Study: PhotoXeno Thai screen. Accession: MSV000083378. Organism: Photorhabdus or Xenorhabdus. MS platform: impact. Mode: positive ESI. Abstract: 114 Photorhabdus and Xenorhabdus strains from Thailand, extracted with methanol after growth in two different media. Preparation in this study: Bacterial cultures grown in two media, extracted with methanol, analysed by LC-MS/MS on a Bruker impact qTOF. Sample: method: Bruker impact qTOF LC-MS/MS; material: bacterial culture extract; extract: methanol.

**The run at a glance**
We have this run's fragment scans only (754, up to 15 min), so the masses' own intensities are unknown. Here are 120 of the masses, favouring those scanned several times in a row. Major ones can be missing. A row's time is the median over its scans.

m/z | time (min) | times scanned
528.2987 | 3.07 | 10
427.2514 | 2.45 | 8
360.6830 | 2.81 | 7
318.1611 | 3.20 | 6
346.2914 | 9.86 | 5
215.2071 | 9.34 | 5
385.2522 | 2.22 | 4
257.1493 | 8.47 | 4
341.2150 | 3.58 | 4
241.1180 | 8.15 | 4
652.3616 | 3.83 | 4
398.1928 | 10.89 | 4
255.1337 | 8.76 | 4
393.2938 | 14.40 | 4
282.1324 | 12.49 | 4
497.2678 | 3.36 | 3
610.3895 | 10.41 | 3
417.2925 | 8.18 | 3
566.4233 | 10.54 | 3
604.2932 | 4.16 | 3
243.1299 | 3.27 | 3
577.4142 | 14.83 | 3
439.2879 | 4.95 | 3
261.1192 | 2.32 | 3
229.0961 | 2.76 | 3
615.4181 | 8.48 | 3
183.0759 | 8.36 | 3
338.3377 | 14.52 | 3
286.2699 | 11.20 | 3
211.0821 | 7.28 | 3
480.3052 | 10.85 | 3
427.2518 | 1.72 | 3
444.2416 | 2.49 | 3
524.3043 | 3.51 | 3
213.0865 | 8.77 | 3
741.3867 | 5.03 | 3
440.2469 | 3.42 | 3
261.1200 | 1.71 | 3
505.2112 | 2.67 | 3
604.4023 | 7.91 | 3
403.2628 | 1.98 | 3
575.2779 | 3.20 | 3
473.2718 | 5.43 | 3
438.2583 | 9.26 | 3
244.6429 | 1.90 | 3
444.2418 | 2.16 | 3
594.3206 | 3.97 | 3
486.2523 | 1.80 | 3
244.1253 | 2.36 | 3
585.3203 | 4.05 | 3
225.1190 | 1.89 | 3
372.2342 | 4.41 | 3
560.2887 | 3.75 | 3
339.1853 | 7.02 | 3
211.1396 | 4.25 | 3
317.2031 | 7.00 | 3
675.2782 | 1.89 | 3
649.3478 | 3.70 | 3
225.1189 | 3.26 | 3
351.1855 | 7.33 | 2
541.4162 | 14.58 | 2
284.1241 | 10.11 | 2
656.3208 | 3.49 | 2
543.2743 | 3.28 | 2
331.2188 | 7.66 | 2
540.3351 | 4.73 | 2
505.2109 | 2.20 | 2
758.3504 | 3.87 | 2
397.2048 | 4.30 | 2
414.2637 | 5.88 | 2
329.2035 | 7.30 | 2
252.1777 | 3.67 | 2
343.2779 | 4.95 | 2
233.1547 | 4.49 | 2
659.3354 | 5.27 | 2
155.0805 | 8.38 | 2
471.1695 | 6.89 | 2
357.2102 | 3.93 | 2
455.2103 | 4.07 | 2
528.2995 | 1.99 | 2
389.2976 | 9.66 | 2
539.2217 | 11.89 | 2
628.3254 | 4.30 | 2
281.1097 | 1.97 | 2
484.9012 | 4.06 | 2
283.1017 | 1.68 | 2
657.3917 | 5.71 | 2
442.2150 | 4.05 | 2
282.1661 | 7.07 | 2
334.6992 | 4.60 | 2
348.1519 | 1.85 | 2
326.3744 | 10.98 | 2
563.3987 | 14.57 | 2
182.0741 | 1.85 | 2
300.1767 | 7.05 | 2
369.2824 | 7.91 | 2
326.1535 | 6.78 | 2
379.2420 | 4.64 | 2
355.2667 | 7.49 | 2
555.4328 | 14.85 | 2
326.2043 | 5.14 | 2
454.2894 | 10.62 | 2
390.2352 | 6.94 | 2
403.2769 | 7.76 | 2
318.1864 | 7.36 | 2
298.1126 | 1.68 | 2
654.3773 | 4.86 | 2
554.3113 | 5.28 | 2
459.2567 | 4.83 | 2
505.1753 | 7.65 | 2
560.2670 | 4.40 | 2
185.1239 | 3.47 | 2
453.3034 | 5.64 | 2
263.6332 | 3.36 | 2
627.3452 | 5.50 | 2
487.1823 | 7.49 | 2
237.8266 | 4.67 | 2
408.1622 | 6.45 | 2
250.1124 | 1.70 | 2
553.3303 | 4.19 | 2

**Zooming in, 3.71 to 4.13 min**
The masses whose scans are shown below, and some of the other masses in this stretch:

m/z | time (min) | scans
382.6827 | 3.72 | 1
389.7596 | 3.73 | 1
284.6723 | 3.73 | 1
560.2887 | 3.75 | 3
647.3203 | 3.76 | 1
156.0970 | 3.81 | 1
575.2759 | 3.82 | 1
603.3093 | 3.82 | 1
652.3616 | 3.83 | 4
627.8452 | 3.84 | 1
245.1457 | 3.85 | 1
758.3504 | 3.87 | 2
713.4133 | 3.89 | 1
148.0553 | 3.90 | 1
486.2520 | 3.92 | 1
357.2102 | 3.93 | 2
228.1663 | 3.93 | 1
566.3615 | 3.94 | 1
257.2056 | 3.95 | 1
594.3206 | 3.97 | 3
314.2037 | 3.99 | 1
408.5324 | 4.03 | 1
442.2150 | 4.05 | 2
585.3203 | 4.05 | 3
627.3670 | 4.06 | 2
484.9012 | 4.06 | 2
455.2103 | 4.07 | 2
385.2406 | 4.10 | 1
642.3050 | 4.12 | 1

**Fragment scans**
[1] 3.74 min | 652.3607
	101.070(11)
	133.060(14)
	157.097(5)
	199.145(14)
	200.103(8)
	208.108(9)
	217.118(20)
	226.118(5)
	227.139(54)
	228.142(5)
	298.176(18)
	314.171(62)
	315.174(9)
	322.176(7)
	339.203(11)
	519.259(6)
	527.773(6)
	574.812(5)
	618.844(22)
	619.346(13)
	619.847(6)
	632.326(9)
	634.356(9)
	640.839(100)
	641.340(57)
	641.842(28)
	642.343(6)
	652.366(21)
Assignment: Best ion formula, uncertain: C30H50N7O9+.

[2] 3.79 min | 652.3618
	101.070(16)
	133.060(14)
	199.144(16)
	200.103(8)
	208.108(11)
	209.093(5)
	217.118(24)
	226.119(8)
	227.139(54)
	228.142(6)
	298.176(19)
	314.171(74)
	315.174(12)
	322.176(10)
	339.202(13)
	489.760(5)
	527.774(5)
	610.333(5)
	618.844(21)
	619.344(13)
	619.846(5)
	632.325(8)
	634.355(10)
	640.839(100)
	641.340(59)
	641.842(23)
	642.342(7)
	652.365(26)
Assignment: Best ion formula, uncertain: C30H50N7O9+.
Peak assignments: 652.365 C30H50N7O9+ precursor; 634.355 C30H48N7O8+ (loss of H2O); 199.144 C10H19N2O2+; 133.060 C4H9N2O3+; 101.070 C4H9N2O+

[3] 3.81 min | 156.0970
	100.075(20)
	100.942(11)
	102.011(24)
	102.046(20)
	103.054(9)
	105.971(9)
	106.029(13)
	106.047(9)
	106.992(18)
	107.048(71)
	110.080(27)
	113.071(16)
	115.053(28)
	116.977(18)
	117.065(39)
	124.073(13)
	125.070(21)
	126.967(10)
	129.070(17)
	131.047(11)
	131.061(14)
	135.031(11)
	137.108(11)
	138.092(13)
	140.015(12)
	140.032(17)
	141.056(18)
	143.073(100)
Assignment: Not annotated.

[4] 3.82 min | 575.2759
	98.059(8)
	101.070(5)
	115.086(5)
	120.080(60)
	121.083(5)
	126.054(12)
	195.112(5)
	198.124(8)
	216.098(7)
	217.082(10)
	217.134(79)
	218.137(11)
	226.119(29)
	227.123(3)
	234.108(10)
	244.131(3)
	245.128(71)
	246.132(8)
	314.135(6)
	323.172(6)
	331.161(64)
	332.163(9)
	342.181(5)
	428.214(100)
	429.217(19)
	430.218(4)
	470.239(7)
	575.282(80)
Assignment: Likely NC(=O)CCC(NC(=O)C1CCCN1C(=O)C1CCCN1C(=O)C(N)Cc1ccccc1)C(=O)NC(CO)C(=O)O or a close isomer (C27H38N6O8, [M+H]+). Likely class: Polypeptides.
Peak assignments: 575.282 C27H39N6O8+ precursor; 470.239 C24H32N5O5+; 217.134 C13H17N2O+; 198.124 C9H16N3O2+; 195.112 C10H15N2O2+; 126.054 C6H8NO2+; 115.086 C5H11N2O+; 101.070 C4H9N2O+; 98.059 C5H8NO+

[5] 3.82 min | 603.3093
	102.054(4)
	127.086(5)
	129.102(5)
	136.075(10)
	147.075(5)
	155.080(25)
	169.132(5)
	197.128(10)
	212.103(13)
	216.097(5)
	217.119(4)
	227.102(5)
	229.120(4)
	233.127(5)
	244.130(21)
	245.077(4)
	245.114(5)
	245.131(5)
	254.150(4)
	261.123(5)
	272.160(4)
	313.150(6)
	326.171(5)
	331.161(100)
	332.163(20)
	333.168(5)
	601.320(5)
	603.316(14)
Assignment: Likely formula C29H42N6O8 ([M+H]+, ion C29H43N6O8+).
Chance of each structure for C29H42N6O8 [M+H]+: CC(C)C(N)C(=O)N1CCCC1C(=O)NC(Cc1ccc(O)cc1)C(=O)N1CCCC1C(=O)NC(CCC(N)=O)C(=O)O, p=0.43; something else, p=0.57
Peak assignments: 603.316 C29H43N6O8+ precursor; 233.127 C13H17N2O2+; 216.097 C8H14N3O4+; 197.128 C10H17N2O2+; 169.132 C9H17N2O+; 155.080 C7H11N2O2+; 147.075 C5H11N2O3+; 136.075 C8H10NO+; 129.102 C6H13N2O+; 127.086 C6H11N2O+; 102.054 C4H8NO2+

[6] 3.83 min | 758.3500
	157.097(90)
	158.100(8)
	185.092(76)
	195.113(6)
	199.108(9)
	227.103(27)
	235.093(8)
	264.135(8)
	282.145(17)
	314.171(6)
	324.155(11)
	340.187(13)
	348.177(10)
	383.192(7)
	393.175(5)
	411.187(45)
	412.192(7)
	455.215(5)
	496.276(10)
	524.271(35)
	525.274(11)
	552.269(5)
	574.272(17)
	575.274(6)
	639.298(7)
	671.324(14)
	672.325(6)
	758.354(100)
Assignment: Best ion formula, uncertain: C32H52N7O14+.
Peak assignments: 758.354 C32H52N7O14+ precursor; 671.324 C29H47N6O12+ (loss of C3H5NO2); 199.108 C9H15N2O3+; 195.113 C10H15N2O2+; 185.092 C8H13N2O3+; 157.097 C7H13N2O2+

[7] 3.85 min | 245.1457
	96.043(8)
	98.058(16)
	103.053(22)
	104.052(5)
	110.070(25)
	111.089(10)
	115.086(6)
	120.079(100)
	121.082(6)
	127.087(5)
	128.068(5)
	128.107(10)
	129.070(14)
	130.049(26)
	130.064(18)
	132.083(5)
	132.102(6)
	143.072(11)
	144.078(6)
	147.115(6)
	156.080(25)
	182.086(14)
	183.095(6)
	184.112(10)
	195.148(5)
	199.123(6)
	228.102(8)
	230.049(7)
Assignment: Best ion formula, uncertain: C11H21N2O4+. A better scan would help confirm this.
Peak assignments: 156.080 C11H10N+; 144.078 C10H10N+; 132.102 C6H14NO2+; 130.064 C9H8N+; 130.049 C5H8NO3+; 129.070 C10H9+; 128.107 C7H14NO+; 128.068 C6H10NO2+; 127.087 C6H11N2O+; 115.086 C5H11N2O+; 103.053 C8H7+; 98.058 C5H8NO+; 96.043 C5H6NO+

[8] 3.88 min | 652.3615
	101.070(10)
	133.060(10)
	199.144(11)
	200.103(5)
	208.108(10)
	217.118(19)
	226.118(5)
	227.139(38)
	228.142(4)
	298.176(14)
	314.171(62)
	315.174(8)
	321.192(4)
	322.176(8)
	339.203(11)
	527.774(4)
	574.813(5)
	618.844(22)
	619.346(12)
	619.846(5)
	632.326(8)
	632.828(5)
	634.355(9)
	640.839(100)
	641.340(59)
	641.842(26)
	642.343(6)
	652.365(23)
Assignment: Best ion formula, uncertain: C30H50N7O9+. Much of the strong signal is not assigned to this ion.

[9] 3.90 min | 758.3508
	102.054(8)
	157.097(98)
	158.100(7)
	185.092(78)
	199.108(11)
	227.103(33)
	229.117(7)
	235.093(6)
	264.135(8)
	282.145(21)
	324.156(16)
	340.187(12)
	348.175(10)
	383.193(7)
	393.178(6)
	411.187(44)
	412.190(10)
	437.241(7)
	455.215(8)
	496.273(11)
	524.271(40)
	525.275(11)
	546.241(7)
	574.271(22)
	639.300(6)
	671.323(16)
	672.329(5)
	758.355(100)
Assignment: Best ion formula, uncertain: C32H52N7O14+.
Peak assignments: 758.355 C32H52N7O14+ precursor; 671.323 C29H47N6O12+ (loss of C3H5NO2); 199.108 C9H15N2O3+; 185.092 C8H13N2O3+; 157.097 C7H13N2O2+; 102.054 C4H8NO2+

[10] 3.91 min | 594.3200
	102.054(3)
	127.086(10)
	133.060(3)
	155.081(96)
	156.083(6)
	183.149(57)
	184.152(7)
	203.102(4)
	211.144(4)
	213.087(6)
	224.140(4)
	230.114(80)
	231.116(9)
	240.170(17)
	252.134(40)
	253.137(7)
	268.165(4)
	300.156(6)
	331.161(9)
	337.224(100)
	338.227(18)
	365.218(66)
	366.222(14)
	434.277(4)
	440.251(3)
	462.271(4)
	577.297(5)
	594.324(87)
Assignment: [M+H]+ of C27H43N7O8; a weak lead is CCC(C)C(NC(=O)C1CCCN1C(=O)CNC(=O)C1CCCN1)C(=O)N1CCCC1C(=O)NC(CC(N)=O)C(=O)O or something close to it.
Peak assignments: 594.324 C27H44N7O8+ precursor; 577.297 C27H41N6O8+ (loss of NH3); 462.271 C23H36N5O5+; 211.144 C11H19N2O2+; 183.149 C10H19N2O+; 155.081 C7H11N2O2+; 127.086 C6H11N2O+

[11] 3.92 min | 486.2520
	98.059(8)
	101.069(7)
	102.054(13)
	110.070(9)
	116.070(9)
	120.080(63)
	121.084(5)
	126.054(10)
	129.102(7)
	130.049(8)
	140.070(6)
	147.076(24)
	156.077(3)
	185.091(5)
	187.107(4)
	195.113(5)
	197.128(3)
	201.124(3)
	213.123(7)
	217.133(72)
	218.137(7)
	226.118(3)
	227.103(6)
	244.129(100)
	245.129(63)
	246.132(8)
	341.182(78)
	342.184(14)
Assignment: By mass alone: 116.070 C5H10NO2+, 102.054 C4H8NO2+, 101.069 C4H9N2O+.

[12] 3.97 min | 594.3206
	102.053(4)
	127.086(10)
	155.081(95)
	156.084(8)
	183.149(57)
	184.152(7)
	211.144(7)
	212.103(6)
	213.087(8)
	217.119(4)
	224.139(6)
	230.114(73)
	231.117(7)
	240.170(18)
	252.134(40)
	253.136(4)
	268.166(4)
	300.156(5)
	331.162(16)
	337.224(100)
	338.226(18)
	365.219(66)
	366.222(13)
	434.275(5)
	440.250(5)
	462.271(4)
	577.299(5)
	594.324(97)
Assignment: [M+H]+ of C27H43N7O8; a weak lead is CCC(C)C(NC(=O)C1CCCN1C(=O)CNC(=O)C1CCCN1)C(=O)N1CCCC1C(=O)NC(CC(N)=O)C(=O)O or something close to it.
Peak assignments: 594.324 C27H44N7O8+ precursor; 577.299 C27H41N6O8+ (loss of NH3); 240.170 C12H22N3O2+; 212.103 C9H14N3O3+; 183.149 C10H19N2O+; 155.081 C7H11N2O2+; 127.086 C6H11N2O+

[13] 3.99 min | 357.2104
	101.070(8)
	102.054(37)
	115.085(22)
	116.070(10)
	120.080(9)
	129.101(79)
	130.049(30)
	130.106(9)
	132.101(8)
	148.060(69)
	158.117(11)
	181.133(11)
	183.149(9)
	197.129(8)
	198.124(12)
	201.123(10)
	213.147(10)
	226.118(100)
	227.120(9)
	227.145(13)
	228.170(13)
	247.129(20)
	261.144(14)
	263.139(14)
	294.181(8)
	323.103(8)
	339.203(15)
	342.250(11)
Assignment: Likely formula C16H28N4O5 ([M+H]+, ion C16H29N4O5+). A better scan would help confirm this.
Chance of each structure for C16H28N4O5 [M+H]+: Pro-Gln-Ile, CCC(C)C(NC(=O)C(CCC(N)=O)NC(=O)C1CCCN1)C(=O)O, p=0.14; something else, p=0.86
Peak assignments: 339.203 C16H27N4O4+ (loss of H2O); 294.181 C15H24N3O3+ (loss of CH5NO2); 263.139 C14H19N2O3+; 261.144 C11H21N2O5+ (loss of C5H8N2); 228.170 C11H22N3O2+; 226.118 C10H16N3O3+; 213.147 C12H21O3+; 201.123 C9H17N2O3+; 198.124 C9H16N3O2+; 197.129 C10H17N2O2+; 183.149 C10H19N2O+; 181.133 C10H17N2O+; 158.117 C8H16NO2+; 148.060 C5H10NO4+; 132.101 C6H14NO2+; 130.049 C5H8NO3+; 129.101 C6H13N2O+; 116.070 C5H10NO2+; 115.085 C5H11N2O+; 102.054 C4H8NO2+; 101.070 C4H9N2O+

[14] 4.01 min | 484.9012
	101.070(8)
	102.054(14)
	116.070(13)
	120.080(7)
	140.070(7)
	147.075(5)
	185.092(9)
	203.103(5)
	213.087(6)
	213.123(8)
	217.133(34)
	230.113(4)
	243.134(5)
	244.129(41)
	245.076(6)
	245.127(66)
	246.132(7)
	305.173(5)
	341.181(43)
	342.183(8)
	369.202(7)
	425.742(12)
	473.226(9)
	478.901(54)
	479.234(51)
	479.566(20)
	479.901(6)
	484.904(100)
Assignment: By mass alone: 116.070 C5H10NO2+, 102.054 C4H8NO2+, 101.070 C4H9N2O+.

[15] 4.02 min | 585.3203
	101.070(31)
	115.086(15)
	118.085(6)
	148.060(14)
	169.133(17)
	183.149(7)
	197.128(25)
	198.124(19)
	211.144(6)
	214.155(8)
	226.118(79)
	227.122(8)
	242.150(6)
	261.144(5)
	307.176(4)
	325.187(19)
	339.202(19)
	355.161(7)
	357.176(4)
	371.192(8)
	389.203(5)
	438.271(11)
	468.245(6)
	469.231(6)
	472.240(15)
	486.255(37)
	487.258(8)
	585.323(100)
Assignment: [M+H]+ of C26H44N6O9; a weak lead is CC(C)CC(NC(=O)C(CCC(N)=O)NC(=O)C1CCCN1C(=O)C(N)C(C)C)C(=O)NC(CCC(=O)O)C(=O)O or something close to it.
Chance of each structure for C26H44N6O9 [M+H]+: CC(C)CC(NC(=O)C(CCC(N)=O)NC(=O)C1CCCN1C(=O)C(N)C(C)C)C(=O)NC(CCC(=O)O)C(=O)O, p=0.22; CCC(C)C(NC(=O)C(CCC(N)=O)NC(=O)C1CCCN1C(=O)C(N)C(C)C)C(=O)NC(CCC(=O)O)C(=O)O (in silico), p=0.04; something else, p=0.74
Peak assignments: 585.323 C26H45N6O9+ precursor; 486.255 C21H36N5O8+ (loss of C5H9NO); 469.231 C21H33N4O8+; 468.245 C21H34N5O7+; 371.192 C16H27N4O6+; 357.176 C15H25N4O6+; 355.161 C15H23N4O6+; 226.118 C10H16N3O3+; 214.155 C10H20N3O2+; 211.144 C11H19N2O2+; 197.128 C10H17N2O2+; 183.149 C10H19N2O+; 169.133 C9H17N2O+; 118.085 C5H12NO2+; 115.086 C5H11N2O+; 101.070 C4H9N2O+

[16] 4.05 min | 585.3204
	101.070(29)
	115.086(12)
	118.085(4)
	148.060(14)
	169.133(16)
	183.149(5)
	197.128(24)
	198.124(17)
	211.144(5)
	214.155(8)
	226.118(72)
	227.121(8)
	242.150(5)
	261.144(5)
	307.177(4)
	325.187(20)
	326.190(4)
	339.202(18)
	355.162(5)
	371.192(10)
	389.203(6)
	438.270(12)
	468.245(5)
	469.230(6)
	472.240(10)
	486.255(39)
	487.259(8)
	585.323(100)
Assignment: [M+H]+ of C26H44N6O9; a weak lead is CC(C)CC(NC(=O)C(CCC(N)=O)NC(=O)C1CCCN1C(=O)C(N)C(C)C)C(=O)NC(CCC(=O)O)C(=O)O or something close to it. Likely class: Polypeptides.
Chance of each structure for C26H44N6O9 [M+H]+: CC(C)CC(NC(=O)C(CCC(N)=O)NC(=O)C1CCCN1C(=O)C(N)C(C)C)C(=O)NC(CCC(=O)O)C(=O)O, p=0.22; CCC(C)C(NC(=O)C(CCC(N)=O)NC(=O)C1CCCN1C(=O)C(N)C(C)C)C(=O)NC(CCC(=O)O)C(=O)O (in silico), p=0.04; something else, p=0.74
Peak assignments: 585.323 C26H45N6O9+ precursor; 486.255 C21H36N5O8+ (loss of C5H9NO); 469.230 C21H33N4O8+; 468.245 C21H34N5O7+; 371.192 C16H27N4O6+; 355.162 C15H23N4O6+; 226.118 C10H16N3O3+; 214.155 C10H20N3O2+; 211.144 C11H19N2O2+; 197.128 C10H17N2O2+; 183.149 C10H19N2O+; 169.133 C9H17N2O+; 118.085 C5H12NO2+; 115.086 C5H11N2O+; 101.070 C4H9N2O+

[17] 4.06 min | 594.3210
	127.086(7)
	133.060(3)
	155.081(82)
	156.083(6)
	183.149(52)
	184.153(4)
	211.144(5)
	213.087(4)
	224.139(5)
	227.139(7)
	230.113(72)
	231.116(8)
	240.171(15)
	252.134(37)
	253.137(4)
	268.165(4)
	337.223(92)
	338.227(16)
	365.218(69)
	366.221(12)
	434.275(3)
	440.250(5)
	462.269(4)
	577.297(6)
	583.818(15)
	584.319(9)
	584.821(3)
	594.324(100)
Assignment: [M+H]+ of C27H43N7O8; a weak lead is CCC(C)C(NC(=O)C1CCCN1C(=O)CNC(=O)C1CCCN1)C(=O)N1CCCC1C(=O)NC(CC(N)=O)C(=O)O or something close to it.
Peak assignments: 594.324 C27H44N7O8+ precursor; 577.297 C27H41N6O8+ (loss of NH3); 224.139 C11H18N3O2+; 211.144 C11H19N2O2+; 183.149 C10H19N2O+; 155.081 C7H11N2O2+; 127.086 C6H11N2O+

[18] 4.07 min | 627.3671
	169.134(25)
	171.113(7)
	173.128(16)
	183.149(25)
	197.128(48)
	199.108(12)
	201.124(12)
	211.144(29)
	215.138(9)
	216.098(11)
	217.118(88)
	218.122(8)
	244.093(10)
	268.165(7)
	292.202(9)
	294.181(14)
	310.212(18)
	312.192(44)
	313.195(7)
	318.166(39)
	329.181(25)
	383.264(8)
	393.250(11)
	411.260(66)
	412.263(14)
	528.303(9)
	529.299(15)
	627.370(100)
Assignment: [M+H]+ of C29H50N6O9; a weak lead is CCC(C)C(NC(=O)C1CCCN1C(=O)C(N)C(C)C)C(=O)NC(C(=O)N1CCCC1C(=O)NC(C(=O)O)C(C)O)C(C)O or something close to it.
Chance of each structure for C29H50N6O9 [M+H]+: CCC(C)C(NC(=O)C1CCCN1C(=O)C(N)C(C)C)C(=O)NC(C(=O)N1CCCC1C(=O)NC(C(=O)O)C(C)O)C(C)O, p=0.26; CC(C)CC(NC(=O)C1CCCN1C(=O)C(N)C(C)C)C(=O)NC(C(=O)N1CCCC1C(=O)NC(C(=O)O)C(C)O)C(C)O (in silico), p=0.06; something else, p=0.68
Peak assignments: 627.370 C29H51N6O9+ precursor; 528.303 C24H42N5O8+ (loss of C5H9NO); 216.098 C8H14N3O4+; 215.138 C10H19N2O3+; 211.144 C11H19N2O2+; 201.124 C9H17N2O3+; 199.108 C9H15N2O3+; 197.128 C10H17N2O2+; 183.149 C10H19N2O+; 173.128 C8H17N2O2+; 171.113 C8H15N2O2+; 169.134 C9H17N2O+

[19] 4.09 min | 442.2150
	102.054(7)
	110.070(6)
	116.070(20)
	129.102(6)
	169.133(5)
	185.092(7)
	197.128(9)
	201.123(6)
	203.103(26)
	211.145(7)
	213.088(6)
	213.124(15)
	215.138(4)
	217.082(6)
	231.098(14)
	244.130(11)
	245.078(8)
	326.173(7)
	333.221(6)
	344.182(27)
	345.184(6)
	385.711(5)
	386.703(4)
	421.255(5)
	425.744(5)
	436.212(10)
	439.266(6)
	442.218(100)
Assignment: Best ion formula, uncertain: C20H32N3O8+. This ion alone may not settle the call.
Peak assignments: 442.218 C20H32N3O8+ precursor; 344.182 C15H26N3O6+ (loss of C5H6O2); 326.173 C15H24N3O5+; 245.078 C9H13N2O6+; 217.082 C8H13N2O5+; 215.138 C10H19N2O3+; 203.103 C8H15N2O4+; 201.123 C9H17N2O3+; 197.128 C10H17N2O2+; 185.092 C8H13N2O3+; 169.133 C9H17N2O+; 129.102 C6H13N2O+; 116.070 C5H10NO2+; 110.070 C5H8N3+; 102.054 C4H8NO2+

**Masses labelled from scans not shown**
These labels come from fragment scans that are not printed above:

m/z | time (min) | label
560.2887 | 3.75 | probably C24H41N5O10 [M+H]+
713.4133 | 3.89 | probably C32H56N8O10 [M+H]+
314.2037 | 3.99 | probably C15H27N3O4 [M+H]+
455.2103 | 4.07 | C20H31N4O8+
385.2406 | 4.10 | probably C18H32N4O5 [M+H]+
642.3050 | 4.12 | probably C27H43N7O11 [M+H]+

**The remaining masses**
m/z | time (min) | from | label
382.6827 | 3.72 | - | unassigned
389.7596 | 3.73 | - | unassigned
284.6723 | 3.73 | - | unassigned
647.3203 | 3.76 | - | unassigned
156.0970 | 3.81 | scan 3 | unassigned
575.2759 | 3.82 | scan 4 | likely NC(=O)CCC(NC(=O)C1CCCN1C(=O)C1CCCN1C(=O)C(N)Cc1ccccc1)C(=O)NC(CO)C(=O)O or an isomer, C27H38N6O8 [M+H]+
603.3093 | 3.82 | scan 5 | probably C29H42N6O8 [M+H]+
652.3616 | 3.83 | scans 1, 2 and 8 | tentatively C30H50N7O9+
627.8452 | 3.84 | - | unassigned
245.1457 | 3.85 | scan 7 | tentatively C11H21N2O4+
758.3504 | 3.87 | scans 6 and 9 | tentatively C32H52N7O14+
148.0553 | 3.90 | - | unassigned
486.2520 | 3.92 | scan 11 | unassigned
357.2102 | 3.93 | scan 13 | probably C16H28N4O5 [M+H]+
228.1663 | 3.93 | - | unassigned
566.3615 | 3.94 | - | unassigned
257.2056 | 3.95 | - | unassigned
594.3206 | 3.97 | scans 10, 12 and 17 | tentatively CCC(C)C(NC(=O)C1CCCN1C(=O)CNC(=O)C1CCCN1)C(=O)N1CCCC1C(=O)NC(CC(N)=O)C(=O)O or an isomer, C27H43N7O8 [M+H]+
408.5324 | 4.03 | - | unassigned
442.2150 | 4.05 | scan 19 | tentatively C20H32N3O8+
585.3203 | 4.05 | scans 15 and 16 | tentatively CC(C)CC(NC(=O)C(CCC(N)=O)NC(=O)C1CCCN1C(=O)C(N)C(C)C)C(=O)NC(CCC(=O)O)C(=O)O or an isomer, C26H44N6O9 [M+H]+
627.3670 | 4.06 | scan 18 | tentatively CCC(C)C(NC(=O)C1CCCN1C(=O)C(N)C(C)C)C(=O)NC(C(=O)N1CCCC1C(=O)NC(C(=O)O)C(C)O)C(C)O or an isomer, C29H50N6O9 [M+H]+
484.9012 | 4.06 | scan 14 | unassigned